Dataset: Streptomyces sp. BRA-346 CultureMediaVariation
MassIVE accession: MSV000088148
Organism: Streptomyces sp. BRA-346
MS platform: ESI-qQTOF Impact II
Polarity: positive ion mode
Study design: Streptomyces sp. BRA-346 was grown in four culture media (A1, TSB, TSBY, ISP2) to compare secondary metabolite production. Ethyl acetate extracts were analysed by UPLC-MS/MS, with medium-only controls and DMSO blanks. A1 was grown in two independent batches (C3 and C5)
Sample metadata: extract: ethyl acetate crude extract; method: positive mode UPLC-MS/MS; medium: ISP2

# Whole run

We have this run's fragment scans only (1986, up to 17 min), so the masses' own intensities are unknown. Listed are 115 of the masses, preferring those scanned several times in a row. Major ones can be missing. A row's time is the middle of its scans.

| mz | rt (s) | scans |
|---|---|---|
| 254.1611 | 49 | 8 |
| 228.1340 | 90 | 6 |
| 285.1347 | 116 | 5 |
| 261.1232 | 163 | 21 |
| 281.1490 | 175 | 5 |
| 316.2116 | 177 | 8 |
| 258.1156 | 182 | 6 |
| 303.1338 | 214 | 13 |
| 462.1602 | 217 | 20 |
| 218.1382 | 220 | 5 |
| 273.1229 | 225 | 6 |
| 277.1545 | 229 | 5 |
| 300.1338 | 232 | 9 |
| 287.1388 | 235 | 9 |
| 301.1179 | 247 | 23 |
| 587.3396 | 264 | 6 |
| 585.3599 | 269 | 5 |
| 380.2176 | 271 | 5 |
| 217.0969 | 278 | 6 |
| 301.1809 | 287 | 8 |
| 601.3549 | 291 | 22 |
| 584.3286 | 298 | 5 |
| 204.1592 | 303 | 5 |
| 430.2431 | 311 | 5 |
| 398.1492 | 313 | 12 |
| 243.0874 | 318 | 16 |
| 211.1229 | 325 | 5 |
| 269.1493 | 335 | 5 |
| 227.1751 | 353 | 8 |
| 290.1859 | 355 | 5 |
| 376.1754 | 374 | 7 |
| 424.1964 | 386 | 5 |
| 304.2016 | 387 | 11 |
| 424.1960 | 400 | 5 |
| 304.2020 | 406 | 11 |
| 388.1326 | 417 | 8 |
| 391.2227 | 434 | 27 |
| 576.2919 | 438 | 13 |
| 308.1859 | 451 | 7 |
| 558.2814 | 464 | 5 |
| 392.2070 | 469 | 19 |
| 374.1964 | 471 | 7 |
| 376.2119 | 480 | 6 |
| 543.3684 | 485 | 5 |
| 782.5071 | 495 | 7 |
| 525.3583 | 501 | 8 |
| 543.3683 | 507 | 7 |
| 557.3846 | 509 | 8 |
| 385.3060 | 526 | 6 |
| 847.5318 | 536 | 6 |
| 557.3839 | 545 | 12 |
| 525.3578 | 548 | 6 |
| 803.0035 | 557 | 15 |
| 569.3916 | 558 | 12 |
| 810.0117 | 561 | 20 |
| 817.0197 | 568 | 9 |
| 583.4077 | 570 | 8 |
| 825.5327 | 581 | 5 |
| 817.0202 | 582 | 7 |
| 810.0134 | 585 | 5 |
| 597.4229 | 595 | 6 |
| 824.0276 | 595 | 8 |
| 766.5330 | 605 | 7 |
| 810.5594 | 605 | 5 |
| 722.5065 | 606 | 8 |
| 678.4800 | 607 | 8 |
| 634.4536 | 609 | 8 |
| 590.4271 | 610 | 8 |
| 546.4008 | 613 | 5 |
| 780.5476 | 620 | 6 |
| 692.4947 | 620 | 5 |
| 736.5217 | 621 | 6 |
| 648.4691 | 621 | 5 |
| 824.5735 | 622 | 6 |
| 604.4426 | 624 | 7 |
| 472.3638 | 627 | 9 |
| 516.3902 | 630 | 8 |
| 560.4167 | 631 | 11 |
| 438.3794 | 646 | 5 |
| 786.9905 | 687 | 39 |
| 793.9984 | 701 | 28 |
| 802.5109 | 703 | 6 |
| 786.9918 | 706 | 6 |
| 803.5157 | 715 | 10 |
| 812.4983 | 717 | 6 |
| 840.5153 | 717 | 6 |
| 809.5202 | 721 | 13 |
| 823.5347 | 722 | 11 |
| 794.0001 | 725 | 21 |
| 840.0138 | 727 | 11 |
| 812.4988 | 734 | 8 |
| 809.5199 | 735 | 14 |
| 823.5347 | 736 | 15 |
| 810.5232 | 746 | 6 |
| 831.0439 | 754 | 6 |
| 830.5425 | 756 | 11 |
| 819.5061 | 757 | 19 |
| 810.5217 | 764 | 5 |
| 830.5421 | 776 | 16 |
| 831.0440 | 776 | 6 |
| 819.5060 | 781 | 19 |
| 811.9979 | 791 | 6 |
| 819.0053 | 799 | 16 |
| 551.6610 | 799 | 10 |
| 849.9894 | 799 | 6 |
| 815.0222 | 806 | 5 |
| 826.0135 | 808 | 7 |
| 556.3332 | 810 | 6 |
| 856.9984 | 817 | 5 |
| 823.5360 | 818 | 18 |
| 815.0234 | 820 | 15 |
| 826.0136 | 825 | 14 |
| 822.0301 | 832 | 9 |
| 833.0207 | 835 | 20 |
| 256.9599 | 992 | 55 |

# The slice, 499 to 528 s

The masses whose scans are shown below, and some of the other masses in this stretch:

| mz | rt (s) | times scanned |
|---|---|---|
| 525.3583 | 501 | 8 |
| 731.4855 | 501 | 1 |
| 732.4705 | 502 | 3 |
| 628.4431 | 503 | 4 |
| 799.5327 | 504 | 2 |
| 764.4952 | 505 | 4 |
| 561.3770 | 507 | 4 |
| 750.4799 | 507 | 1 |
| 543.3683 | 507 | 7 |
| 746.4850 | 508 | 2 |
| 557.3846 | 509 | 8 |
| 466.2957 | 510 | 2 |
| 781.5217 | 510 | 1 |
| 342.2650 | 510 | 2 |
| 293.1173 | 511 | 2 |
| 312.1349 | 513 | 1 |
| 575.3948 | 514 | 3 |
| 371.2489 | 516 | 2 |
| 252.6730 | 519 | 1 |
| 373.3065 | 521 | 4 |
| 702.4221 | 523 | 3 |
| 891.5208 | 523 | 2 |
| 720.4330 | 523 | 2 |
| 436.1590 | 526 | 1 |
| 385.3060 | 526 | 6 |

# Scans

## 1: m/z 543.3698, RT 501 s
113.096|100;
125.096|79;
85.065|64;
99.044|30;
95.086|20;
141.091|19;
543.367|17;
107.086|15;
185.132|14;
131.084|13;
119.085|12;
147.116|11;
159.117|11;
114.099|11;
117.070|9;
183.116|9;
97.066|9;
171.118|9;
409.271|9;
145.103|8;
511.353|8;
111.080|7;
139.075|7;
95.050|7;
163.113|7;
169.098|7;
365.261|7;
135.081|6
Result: Ion formula C33H51O6+; adduct and structure open. Estimated probability 0.93.
Assigned peaks:
543.367: C33H51O6+ (precursor)
409.271: C27H37O3+
185.132: C14H17+
183.116: C14H15+
171.118: C13H15+
163.113: C11H15O+
159.117: C12H15+
147.116: C11H15+
141.091: C8H13O2+
139.075: C8H11O2+
135.081: C9H11O+
125.096: C8H13O+
119.085: C9H11+
117.070: C9H9+
113.096: C7H13O+
111.080: C7H11O+
107.086: C8H11+
99.044: C5H7O2+
95.086: C7H11+
85.065: C5H9O+

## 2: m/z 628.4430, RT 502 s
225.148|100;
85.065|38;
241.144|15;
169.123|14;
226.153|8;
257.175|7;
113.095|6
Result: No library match. No confident formula. Small ions: 169.123 C10H17O2+, 85.065 C5H9O+.

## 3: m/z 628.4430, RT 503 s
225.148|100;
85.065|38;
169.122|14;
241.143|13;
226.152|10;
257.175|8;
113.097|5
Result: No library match. Candidate ion formulas, none certain: C34H62NO9+ 0.45. Small ions: 113.097 C7H13O+, 85.065 C5H9O+.

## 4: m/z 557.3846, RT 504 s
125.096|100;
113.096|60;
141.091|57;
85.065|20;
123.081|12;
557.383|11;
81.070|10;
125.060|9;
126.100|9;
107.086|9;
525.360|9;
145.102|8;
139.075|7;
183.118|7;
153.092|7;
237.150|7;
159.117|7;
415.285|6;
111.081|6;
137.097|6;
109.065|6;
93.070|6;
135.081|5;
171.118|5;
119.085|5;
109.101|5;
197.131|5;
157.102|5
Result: Ion formula C34H53O6+; adduct and structure open. Estimated probability 0.93.
Assigned peaks:
557.383: C34H53O6+ (precursor)
525.360: C33H49O5+
415.285: C26H39O4+
197.131: C15H17+
183.118: C14H15+
159.117: C12H15+
157.102: C12H13+
145.102: C11H13+
141.091: C8H13O2+
139.075: C8H11O2+
137.097: C9H13O+
135.081: C9H11O+
125.096: C8H13O+
125.060: C7H9O2+
123.081: C8H11O+
119.085: C9H11+
113.096: C7H13O+
111.081: C7H11O+
109.101: C8H13+
109.065: C7H9O+
107.086: C8H11+
93.070: C7H9+
85.065: C5H9O+
81.070: C6H9+

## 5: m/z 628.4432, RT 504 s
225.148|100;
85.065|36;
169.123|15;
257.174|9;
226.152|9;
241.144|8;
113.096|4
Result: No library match. No confident formula. Small ions: 169.123 C10H17O2+, 85.065 C5H9O+.

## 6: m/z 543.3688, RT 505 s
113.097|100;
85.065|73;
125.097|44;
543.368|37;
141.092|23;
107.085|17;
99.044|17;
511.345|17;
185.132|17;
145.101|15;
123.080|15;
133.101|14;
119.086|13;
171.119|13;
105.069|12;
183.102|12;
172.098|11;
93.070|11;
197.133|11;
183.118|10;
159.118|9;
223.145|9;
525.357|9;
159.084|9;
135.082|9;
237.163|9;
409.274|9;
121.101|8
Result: Ion formula C33H51O6+; adduct and structure open. Estimated probability 0.93.
Assigned peaks:
543.368: C33H51O6+ (precursor)
525.357: C33H49O5+
511.345: C32H47O5+
409.274: C27H37O3+
237.163: C18H21+
197.133: C15H17+
185.132: C14H17+
183.118: C14H15+
183.102: C10H15O3+
145.101: C11H13+
141.092: C8H13O2+
133.101: C10H13+
125.097: C8H13O+
123.080: C8H11O+
121.101: C9H13+
119.086: C9H11+
113.097: C7H13O+
107.085: C8H11+
105.069: C8H9+
99.044: C5H7O2+
93.070: C7H9+
85.065: C5H9O+

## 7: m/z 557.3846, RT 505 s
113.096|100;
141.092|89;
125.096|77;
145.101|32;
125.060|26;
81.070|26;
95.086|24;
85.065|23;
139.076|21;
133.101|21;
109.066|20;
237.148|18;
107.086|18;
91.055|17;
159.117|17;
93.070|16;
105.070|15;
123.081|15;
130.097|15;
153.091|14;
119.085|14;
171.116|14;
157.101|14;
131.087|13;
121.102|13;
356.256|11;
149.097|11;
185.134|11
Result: Ion formula C34H53O6+; adduct and structure open. Estimated probability 0.93.
Assigned peaks:
237.148: C14H21O3+
171.116: C13H15+
159.117: C12H15+
157.101: C12H13+
153.091: C9H13O2+
149.097: C10H13O+
145.101: C11H13+
141.092: C8H13O2+
139.076: C8H11O2+
133.101: C10H13+
125.096: C8H13O+
125.060: C7H9O2+
123.081: C8H11O+
121.102: C9H13+
119.085: C9H11+
113.096: C7H13O+
109.066: C7H9O+
107.086: C8H11+
105.070: C8H9+
95.086: C7H11+
93.070: C7H9+
91.055: C7H7+
85.065: C5H9O+
81.070: C6H9+

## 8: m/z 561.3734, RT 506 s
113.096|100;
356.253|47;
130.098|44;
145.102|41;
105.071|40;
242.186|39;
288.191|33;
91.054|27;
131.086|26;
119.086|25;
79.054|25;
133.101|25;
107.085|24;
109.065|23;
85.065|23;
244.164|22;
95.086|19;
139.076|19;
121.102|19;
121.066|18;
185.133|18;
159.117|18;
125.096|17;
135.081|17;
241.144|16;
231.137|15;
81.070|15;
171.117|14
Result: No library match. No confident formula. Small ions: 171.117 C13H15+, 159.117 C12H15+, 145.102 C11H13+, 135.081 C9H11O+, 133.101 C10H13+, 131.086 C10H11+, 121.102 C9H13+, 121.066 C8H9O+, 119.086 C9H11+, 113.096 C7H13O+, 107.085 C8H11+, 105.071 C8H9+, 95.086 C7H11+, 91.054 C7H7+, 85.065 C5H9O+, 81.070 C6H9+, 79.054 C6H7+. Possible markers: 91.054 (benzyl or tropylium).

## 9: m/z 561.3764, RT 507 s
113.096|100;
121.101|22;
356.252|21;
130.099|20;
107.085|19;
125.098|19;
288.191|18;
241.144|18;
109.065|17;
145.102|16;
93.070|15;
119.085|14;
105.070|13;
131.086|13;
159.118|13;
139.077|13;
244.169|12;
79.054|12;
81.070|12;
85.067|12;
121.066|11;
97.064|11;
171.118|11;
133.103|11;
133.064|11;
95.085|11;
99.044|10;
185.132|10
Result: Best ion formula, uncertain: C33H53O7+. A better scan would help confirm this. Estimated probability 0.68.
Assigned peaks:
241.144: C13H21O4+
185.132: C14H17+
171.118: C13H15+
145.102: C11H13+
131.086: C10H11+
121.101: C9H13+
119.085: C9H11+
113.096: C7H13O+
109.065: C7H9O+
107.085: C8H11+
105.070: C8H9+
99.044: C5H7O2+
97.064: C6H9O+
95.085: C7H11+
93.070: C7H9+
81.070: C6H9+
79.054: C6H7+

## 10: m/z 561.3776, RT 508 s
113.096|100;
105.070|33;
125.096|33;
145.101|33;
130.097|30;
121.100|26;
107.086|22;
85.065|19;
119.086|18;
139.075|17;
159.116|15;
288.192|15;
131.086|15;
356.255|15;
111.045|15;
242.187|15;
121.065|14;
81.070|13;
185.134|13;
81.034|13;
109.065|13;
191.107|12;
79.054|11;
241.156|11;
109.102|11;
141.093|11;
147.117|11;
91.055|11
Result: Best ion formula, uncertain: C33H53O7+. A better scan would help confirm this. Estimated probability 0.71.
Assigned peaks:
191.107: C12H15O2+
159.116: C12H15+
147.117: C11H15+
145.101: C11H13+
139.075: C8H11O2+
131.086: C10H11+
125.096: C8H13O+
121.100: C9H13+
121.065: C8H9O+
119.086: C9H11+
113.096: C7H13O+
111.045: C6H7O2+
109.065: C7H9O+
107.086: C8H11+
105.070: C8H9+
91.055: C7H7+
85.065: C5H9O+
81.070: C6H9+
81.034: C5H5O+
79.054: C6H7+

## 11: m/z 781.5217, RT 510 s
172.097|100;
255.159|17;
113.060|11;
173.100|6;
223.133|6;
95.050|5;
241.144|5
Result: Best ion formula, uncertain: C42H73N2O11+. Another ion of the same compound would help confirm this. Estimated probability 0.87.
Assigned peaks:
255.159: C14H23O4+
241.144: C13H21O4+
223.133: C13H19O3+
172.097: C8H14NO3+
113.060: C6H9O2+
95.050: C6H7O+

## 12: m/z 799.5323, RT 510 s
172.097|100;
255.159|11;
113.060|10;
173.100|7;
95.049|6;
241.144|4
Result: C42H75N2O12+; most likely C42H71NO12 as [M+NH4]+. No structure assigned. Estimated probability 0.71.
Assigned peaks:
255.159: C14H23O4+
241.144: C13H21O4+
172.097: C8H14NO3+
113.060: C6H9O2+
95.049: C6H7O+

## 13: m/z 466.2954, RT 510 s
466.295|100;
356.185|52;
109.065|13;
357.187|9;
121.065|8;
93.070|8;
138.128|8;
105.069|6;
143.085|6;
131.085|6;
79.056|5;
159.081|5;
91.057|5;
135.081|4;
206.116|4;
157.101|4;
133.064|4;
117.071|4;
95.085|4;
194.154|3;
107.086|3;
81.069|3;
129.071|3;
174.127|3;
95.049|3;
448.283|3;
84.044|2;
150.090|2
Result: Best ion formula, uncertain: C29H40NO4+. Estimated probability 0.70.
Assigned peaks:
466.295: C29H40NO4+ (precursor)
448.283: C29H38NO3+
356.185: C21H26NO4+
206.116: C12H16NO2+
194.154: C12H20NO+
174.127: C12H16N+
159.081: C11H11O+
157.101: C12H13+
143.085: C11H11+
138.128: C9H16N+
135.081: C9H11O+
133.064: C9H9O+
131.085: C10H11+
129.071: C10H9+
121.065: C8H9O+
109.065: C7H9O+
107.086: C8H11+
105.069: C8H9+
95.085: C7H11+
95.049: C6H7O+
93.070: C7H9+
84.044: C4H6NO+
81.069: C6H9+
Possible structures for C29H39NO4 [M+H]+ (probability):
Heronamide A, CCCC=CC=CCC1CC(O)C2C3C(C)=CC4C=CC(O)C(O)C4C(C)=CC=CC3C(=O)N12, p=9%
Nivelactam B, CCCC=CC=CCC1CC(O)C(O)C2C(C)=CC3C=CC4OC4C3C(C)=CC=CC2C(=O)N1, p=5%
something else, p=86%

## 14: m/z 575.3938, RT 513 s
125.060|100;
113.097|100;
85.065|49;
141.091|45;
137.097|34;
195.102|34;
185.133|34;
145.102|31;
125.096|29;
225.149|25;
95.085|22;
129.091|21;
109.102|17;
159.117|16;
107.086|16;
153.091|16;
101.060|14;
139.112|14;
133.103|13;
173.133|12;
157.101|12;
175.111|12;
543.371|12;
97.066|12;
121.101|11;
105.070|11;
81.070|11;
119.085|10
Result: Best ion formula, uncertain: C34H55O7+. Estimated probability 0.79.
Assigned peaks:
543.371: C33H51O6+
225.149: C13H21O3+
195.102: C11H15O3+
185.133: C14H17+
175.111: C12H15O+
173.133: C13H17+
159.117: C12H15+
157.101: C12H13+
153.091: C9H13O2+
145.102: C11H13+
141.091: C8H13O2+
139.112: C9H15O+
137.097: C9H13O+
129.091: C7H13O2+
125.096: C8H13O+
125.060: C7H9O2+
121.101: C9H13+
119.085: C9H11+
113.097: C7H13O+
109.102: C8H13+
107.086: C8H11+
105.070: C8H9+
101.060: C5H9O2+
95.085: C7H11+
85.065: C5H9O+
81.070: C6H9+

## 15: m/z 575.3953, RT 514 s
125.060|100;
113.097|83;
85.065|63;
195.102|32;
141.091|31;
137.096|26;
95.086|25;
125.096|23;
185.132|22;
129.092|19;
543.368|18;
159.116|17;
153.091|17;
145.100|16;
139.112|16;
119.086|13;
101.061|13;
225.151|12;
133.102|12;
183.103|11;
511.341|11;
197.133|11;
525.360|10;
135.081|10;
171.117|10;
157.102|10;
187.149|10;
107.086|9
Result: Best ion formula, uncertain: C34H55O7+. Estimated probability 0.79.
Assigned peaks:
543.368: C33H51O6+
525.360: C33H49O5+
511.341: C32H47O5+
197.133: C15H17+
195.102: C11H15O3+
187.149: C14H19+
185.132: C14H17+
171.117: C13H15+
159.116: C12H15+
157.102: C12H13+
153.091: C9H13O2+
141.091: C8H13O2+
139.112: C9H15O+
137.096: C9H13O+
135.081: C9H11O+
133.102: C10H13+
129.092: C7H13O2+
125.096: C8H13O+
125.060: C7H9O2+
119.086: C9H11+
113.097: C7H13O+
107.086: C8H11+
101.061: C5H9O2+
95.086: C7H11+
85.065: C5H9O+

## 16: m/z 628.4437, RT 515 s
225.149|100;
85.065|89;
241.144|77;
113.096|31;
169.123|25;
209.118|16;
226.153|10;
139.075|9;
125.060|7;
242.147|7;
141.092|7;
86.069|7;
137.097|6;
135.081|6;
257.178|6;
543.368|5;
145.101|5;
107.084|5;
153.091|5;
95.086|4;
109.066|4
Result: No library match. Candidate ion formulas, none certain: C34H62NO9+ 0.42. Small ions: 169.123 C10H17O2+, 141.092 C8H13O2+, 137.097 C9H13O+, 135.081 C9H11O+, 125.060 C7H9O2+, 113.096 C7H13O+, 85.065 C5H9O+.

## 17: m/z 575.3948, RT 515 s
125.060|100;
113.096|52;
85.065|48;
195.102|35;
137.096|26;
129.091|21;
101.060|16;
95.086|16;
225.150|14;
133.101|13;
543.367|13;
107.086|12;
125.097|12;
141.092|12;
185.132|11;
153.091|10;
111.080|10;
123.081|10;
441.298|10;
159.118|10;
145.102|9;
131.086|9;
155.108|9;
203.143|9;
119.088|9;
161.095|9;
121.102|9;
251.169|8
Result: Best ion formula, uncertain: C34H55O7+. Estimated probability 0.79.
Assigned peaks:
543.367: C33H51O6+
441.298: C28H41O4+
203.143: C14H19O+
195.102: C11H15O3+
185.132: C14H17+
153.091: C9H13O2+
145.102: C11H13+
137.096: C9H13O+
133.101: C10H13+
131.086: C10H11+
129.091: C7H13O2+
125.097: C8H13O+
125.060: C7H9O2+
123.081: C8H11O+
121.102: C9H13+
113.096: C7H13O+
111.080: C7H11O+
107.086: C8H11+
101.060: C5H9O2+
95.086: C7H11+
85.065: C5H9O+

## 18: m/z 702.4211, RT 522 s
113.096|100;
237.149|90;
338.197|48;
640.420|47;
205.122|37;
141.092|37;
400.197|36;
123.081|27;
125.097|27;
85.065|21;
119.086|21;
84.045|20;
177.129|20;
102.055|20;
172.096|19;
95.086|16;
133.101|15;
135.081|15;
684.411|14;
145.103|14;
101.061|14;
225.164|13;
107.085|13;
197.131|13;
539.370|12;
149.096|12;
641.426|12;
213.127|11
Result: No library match. Candidate ion formulas, none certain: C39H60NO10+ 0.75. Top candidate: [M+H]+ of C39H59NO10. Assuming C39H60NO10+: peaks explained: 684.411 C39H58NO9+, 640.420 C38H58NO7+, 539.370 C34H51O5+, 400.197 C19H30NO8+, 338.197 C18H28NO5+, 237.149 C14H21O3+, 225.164 C17H21+, 213.127 C15H17O+, 205.122 C13H17O2+, 172.096 C8H14NO3+, 149.096 C10H13O+, 141.092 C8H13O2+, 135.081 C9H11O+, 133.101 C10H13+, 125.097 C8H13O+, 123.081 C8H11O+, 119.086 C9H11+, 113.096 C7H13O+, 107.085 C8H11+, 102.055 C4H8NO2+, 101.061 C5H9O2+, 95.086 C7H11+, 85.065 C5H9O+, 84.045 C4H6NO+. Neutral losses: H2O to 684.411.

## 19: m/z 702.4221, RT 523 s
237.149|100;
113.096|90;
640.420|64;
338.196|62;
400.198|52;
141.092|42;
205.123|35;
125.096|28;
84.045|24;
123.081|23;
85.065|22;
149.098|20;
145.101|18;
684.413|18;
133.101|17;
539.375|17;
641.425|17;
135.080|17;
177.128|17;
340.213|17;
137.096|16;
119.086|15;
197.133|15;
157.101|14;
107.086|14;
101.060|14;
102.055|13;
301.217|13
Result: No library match. Candidate ion formulas, none certain: C39H60NO10+ 0.50. Neutral losses: H2O to 684.413. Small ions: 157.101 C12H13+, 145.101 C11H13+, 141.092 C8H13O2+, 133.101 C10H13+, 123.081 C8H11O+, 119.086 C9H11+, 107.086 C8H11+, 102.055 C4H8NO2+, 101.060 C5H9O2+, 84.045 C4H6NO+. Possible markers: 84.045 (glutamate or glutamine fragment).

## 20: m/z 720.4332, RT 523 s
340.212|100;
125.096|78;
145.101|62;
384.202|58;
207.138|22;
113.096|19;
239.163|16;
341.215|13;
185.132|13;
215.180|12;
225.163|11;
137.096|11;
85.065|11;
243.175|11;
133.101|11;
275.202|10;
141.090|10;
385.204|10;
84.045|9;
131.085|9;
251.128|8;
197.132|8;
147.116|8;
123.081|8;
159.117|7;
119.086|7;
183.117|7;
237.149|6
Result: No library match. Candidate ion formulas, none certain: C39H62NO11+ 0.57. Top candidate: [M+H]+ of C39H61NO11. Assuming C39H62NO11+: fragments: 384.202 C19H30NO7+, 340.212 C18H30NO5+, 275.202 C18H27O2+, 251.128 C14H19O4+, 243.175 C17H23O+, 239.163 C14H23O3+, 237.149 C14H21O3+, 225.163 C17H21+, 215.180 C16H23+, 207.138 C13H19O2+, 197.132 C15H17+, 185.132 C14H17+, 183.117 C14H15+, 159.117 C12H15+, 147.116 C11H15+, 145.101 C11H13+, 141.090 C8H13O2+, 137.096 C9H13O+, 133.101 C10H13+, 131.085 C10H11+, 125.096 C8H13O+, 123.081 C8H11O+, 119.086 C9H11+, 113.096 C7H13O+, 85.065 C5H9O+, 84.045 C4H6NO+.

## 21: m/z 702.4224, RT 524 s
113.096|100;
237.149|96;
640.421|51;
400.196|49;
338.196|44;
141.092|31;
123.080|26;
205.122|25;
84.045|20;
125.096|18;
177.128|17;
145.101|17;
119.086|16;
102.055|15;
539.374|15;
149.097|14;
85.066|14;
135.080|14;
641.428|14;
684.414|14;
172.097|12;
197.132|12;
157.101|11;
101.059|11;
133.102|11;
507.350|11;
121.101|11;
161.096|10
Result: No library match. Candidate ion formulas, none certain: C39H60NO10+ 0.47. Neutral losses: H2O to 684.414. Small ions: 157.101 C12H13+, 149.097 C10H13O+, 145.101 C11H13+, 141.092 C8H13O2+, 133.102 C10H13+, 125.096 C8H13O+, 121.101 C9H13+, 119.086 C9H11+, 102.055 C4H8NO2+, 85.066 C5H9O+, 84.045 C4H6NO+. Possible markers: 84.045 (glutamate or glutamine fragment).

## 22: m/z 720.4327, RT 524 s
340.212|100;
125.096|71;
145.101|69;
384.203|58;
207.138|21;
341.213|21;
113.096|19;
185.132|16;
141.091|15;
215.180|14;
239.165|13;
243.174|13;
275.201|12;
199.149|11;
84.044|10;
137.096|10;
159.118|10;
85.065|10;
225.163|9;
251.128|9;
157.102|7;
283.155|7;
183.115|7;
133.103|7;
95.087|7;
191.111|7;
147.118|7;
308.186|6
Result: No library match. Candidate ion formulas, none certain: C39H62NO11+ 0.57. Top candidate: [M+H]+ of C39H61NO11. Assuming C39H62NO11+: assigned product ions: 384.203 C19H30NO7+, 340.212 C18H30NO5+, 308.186 C17H26NO4+, 283.155 C15H23O5+, 275.201 C18H27O2+, 251.128 C14H19O4+, 243.174 C17H23O+, 239.165 C14H23O3+, 225.163 C17H21+, 215.180 C16H23+, 207.138 C13H19O2+, 199.149 C15H19+, 185.132 C14H17+, 159.118 C12H15+, 157.102 C12H13+, 147.118 C11H15+, 145.101 C11H13+, 141.091 C8H13O2+, 137.096 C9H13O+, 125.096 C8H13O+, 113.096 C7H13O+, 85.065 C5H9O+, 84.044 C4H6NO+.

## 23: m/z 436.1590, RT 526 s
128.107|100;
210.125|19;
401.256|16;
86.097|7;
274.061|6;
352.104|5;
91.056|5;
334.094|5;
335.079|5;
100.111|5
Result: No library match. Candidate ion formulas, none certain: C21H26NO9+ 0.39. Small ions: 128.107 C7H14NO+, 86.097 C5H12N+.

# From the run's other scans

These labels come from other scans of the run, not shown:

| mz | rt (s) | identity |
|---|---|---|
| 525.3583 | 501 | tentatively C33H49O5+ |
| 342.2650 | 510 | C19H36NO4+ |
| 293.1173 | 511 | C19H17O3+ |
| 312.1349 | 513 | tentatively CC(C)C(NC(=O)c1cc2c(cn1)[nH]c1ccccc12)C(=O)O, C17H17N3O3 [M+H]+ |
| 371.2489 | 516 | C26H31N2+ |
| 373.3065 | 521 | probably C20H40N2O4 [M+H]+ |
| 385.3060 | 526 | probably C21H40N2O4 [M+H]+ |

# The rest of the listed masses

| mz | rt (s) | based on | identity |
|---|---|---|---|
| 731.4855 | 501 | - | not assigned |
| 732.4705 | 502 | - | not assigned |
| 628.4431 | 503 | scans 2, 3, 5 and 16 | not assigned |
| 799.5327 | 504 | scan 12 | probably C42H71NO12 [M+NH4]+ |
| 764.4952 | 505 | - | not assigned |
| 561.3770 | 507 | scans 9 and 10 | tentatively C33H53O7+ |
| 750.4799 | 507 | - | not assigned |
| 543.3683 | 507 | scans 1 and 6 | C33H51O6+ |
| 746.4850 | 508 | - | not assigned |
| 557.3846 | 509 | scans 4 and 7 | C34H53O6+ |
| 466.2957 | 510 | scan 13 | tentatively C29H40NO4+ |
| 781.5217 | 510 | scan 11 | tentatively C42H73N2O11+ |
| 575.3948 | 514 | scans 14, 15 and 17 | tentatively C34H55O7+ |
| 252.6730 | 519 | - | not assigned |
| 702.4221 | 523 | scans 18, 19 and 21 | not assigned |
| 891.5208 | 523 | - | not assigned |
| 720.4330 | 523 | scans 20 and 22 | not assigned |
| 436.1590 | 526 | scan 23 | not assigned |